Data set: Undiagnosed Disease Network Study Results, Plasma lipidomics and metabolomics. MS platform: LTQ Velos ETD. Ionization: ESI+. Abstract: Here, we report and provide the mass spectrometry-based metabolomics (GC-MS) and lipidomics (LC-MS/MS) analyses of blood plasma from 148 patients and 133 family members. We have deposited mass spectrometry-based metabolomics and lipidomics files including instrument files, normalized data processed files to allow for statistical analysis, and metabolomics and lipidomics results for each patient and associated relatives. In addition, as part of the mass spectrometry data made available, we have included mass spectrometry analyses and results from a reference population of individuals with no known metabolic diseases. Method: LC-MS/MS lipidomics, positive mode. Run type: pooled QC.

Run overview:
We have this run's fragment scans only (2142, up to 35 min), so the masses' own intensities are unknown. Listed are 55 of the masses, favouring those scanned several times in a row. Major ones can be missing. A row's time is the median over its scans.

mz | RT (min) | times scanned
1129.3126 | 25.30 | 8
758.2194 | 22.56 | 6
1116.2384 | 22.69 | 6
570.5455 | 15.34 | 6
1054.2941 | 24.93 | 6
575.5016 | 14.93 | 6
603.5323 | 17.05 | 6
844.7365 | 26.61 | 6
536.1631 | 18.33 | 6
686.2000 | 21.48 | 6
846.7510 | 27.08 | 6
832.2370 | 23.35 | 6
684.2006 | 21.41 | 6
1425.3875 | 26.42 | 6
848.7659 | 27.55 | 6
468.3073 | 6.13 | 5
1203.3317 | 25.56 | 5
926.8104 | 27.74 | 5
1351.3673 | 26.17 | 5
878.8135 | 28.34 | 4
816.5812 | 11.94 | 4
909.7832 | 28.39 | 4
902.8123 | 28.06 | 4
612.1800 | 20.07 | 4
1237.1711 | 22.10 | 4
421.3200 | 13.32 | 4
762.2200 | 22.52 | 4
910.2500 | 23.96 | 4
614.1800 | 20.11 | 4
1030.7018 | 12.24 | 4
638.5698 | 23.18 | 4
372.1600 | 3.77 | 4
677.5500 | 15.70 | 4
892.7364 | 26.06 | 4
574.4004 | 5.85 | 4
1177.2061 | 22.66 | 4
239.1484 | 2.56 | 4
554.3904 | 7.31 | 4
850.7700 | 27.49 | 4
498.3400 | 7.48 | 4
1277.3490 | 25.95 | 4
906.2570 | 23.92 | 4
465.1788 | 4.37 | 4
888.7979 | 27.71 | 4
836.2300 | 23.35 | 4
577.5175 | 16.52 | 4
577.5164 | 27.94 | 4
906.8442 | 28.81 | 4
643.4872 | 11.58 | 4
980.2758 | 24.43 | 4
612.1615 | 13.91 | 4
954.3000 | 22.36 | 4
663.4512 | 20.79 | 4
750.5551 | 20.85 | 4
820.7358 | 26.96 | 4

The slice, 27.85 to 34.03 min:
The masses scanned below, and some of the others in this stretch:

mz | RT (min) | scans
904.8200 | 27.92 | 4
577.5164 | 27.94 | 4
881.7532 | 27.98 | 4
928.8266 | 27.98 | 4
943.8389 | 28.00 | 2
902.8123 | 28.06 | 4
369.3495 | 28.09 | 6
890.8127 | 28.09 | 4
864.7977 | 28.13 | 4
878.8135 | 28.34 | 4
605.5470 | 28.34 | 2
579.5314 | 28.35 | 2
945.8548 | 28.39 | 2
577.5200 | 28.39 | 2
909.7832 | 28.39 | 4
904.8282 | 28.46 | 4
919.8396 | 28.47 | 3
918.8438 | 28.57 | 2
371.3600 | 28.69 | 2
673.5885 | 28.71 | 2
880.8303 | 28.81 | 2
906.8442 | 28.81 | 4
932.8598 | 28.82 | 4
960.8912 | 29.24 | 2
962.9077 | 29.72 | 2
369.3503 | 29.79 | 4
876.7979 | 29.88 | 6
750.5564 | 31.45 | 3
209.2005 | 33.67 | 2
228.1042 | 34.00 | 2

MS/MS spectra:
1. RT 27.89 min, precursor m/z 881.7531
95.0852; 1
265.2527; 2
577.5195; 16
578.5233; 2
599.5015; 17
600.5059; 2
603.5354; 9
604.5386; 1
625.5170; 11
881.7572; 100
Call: Ion C55H102NaO6+, likely [M+Na]+ of C55H102O6; structure open. Confidence 0.94. Likely class: Glycerolipids.
Peak formulas, by exact mass: 95.0852: C7H11+ | 265.2527: C18H33O+ | 577.5195: C37H69O4+ | 603.5354: C39H71O4+ | 625.5170: C39H70NaO4+ | 881.7572: C55H102NaO6+ (precursor)

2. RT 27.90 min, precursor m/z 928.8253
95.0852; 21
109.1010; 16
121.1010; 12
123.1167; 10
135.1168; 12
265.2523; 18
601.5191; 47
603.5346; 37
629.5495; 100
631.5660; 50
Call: triacylglycerol; TG 56:4; C59H106O6; [M+NH4]+.
Peak formulas, by exact mass: 95.0852: C7H11+ | 109.1010: C8H13+ | 121.1010: C9H13+ | 123.1167: C9H15+ | 135.1168: C10H15+ | 265.2523: C18H33O+ | 601.5191: C39H69O4+ | 603.5346: C39H71O4+ | 629.5495: C41H73O4+ | 631.5660: C41H75O4+

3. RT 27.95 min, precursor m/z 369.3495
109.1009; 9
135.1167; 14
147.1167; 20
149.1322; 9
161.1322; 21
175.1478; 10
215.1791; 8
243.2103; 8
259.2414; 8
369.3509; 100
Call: The ion is C27H45+. Confidence 1.00. Likely class: Steroids and steroid derivatives.
Peak formulas, by exact mass: 109.1009: C8H13+ | 135.1167: C10H15+ | 147.1167: C11H15+ | 149.1322: C11H17+ | 161.1322: C12H17+ | 175.1478: C13H19+ | 215.1791: C16H23+ | 243.2103: C18H27+ | 259.2414: C19H31+ | 369.3509: C27H45+ (precursor)

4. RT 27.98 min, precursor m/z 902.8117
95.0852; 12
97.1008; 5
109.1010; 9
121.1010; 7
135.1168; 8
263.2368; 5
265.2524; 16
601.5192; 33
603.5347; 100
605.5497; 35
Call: triacylglycerol; TG 54:3; C57H104O6; [M+NH4]+.
Peak formulas, by exact mass: 95.0852: C7H11+ | 97.1008: C7H13+ | 109.1010: C8H13+ | 121.1010: C9H13+ | 135.1168: C10H15+ | 263.2368: C18H31O+ | 265.2524: C18H33O+ | 601.5192: C39H69O4+ | 603.5347: C39H71O4+ | 605.5497: C39H73O4+

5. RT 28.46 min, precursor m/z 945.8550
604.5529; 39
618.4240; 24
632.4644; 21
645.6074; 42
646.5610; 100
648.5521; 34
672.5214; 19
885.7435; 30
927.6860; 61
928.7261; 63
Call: The ion is C59H113N2O6+. This ion alone may not settle the call. Confidence 0.94.
Peak formulas, by exact mass: 645.6074: C42H79NO3+• | 646.5610: C40H74N2O4+• | 648.5521: C40H74NO5+

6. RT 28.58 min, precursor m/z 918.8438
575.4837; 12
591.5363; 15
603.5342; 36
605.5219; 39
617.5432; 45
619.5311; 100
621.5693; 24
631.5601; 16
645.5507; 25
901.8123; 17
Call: The ion is C58H112NO6+. Confidence 1.00. Likely class: Glycerolipids.
Peak formulas, by exact mass: 591.5363: C38H71O4+ | 603.5342: C39H71O4+ | 619.5311: C39H71O5+

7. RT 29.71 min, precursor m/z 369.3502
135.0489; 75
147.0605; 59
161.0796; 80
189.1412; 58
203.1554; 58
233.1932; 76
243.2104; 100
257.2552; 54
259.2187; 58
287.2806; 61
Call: Best ion formula, uncertain: C27H45+. Some main peaks are unassigned, so the spectrum may be mixed.

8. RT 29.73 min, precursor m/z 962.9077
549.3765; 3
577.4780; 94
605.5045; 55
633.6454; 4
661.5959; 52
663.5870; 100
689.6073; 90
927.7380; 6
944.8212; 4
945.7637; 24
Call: Best ion formula, uncertain: C61H120NO6+. A better scan would help confirm this. Some main peaks are unassigned, so the spectrum may be mixed.

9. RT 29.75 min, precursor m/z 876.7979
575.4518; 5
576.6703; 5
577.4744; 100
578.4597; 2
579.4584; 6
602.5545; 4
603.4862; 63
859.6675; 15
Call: The ion is C55H106NO6+. A better scan would help confirm this.

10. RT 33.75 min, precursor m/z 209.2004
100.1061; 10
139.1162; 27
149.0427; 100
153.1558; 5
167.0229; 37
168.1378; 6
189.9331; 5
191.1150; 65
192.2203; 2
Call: Reads as siloxane background ion. A better scan would help confirm this. Confidence 0.93.

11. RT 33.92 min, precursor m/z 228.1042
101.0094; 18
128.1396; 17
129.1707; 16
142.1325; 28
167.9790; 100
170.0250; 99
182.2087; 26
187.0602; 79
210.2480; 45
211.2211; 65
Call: No annotation.

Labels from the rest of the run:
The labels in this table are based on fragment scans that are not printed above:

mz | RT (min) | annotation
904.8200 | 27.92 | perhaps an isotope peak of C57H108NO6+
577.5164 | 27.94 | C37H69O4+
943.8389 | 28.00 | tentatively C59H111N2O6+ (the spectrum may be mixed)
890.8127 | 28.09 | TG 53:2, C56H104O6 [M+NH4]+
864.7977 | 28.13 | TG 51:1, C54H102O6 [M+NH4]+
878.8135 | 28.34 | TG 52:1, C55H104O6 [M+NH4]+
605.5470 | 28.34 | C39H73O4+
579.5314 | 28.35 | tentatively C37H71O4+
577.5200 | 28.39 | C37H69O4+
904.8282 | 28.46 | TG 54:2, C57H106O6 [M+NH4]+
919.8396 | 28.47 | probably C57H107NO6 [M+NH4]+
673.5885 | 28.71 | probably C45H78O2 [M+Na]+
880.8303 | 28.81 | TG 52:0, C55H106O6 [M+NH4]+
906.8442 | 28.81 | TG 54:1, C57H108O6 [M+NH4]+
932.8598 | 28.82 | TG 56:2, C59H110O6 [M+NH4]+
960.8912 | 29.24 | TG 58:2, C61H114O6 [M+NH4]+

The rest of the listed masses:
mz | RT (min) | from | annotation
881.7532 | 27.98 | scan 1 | probably C55H102O6 [M+Na]+
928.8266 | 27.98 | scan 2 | TG 56:4, C59H106O6 [M+NH4]+
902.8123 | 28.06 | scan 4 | TG 54:3, C57H104O6 [M+NH4]+
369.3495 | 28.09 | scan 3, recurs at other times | C27H45+ (perhaps background, or a peak's tail)
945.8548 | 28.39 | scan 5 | probably C59H113N2O6+
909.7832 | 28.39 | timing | probably [M+Na]+ of the molecule that gives 904.8282 (TG 54:2)
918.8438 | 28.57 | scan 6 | C58H112NO6+
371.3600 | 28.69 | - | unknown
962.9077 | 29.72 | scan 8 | tentatively C61H120NO6+ (the spectrum may be mixed)
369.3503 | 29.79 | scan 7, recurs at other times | tentatively C27H45+ (the spectrum may be mixed) (perhaps background, or a peak's tail)
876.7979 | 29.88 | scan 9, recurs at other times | probably C55H106NO6+ (perhaps background, or a peak's tail)
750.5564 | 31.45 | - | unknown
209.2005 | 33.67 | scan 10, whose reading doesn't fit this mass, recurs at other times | unknown (perhaps background, or a peak's tail)
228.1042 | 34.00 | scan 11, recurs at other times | unknown (perhaps background, or a peak's tail)

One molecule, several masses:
- At 28.46 min, 2 masses probably come from one molecule, TG 54:2 (C57H106O6): 904.8282 [M+NH4]+ and 909.7832 [M+Na]+.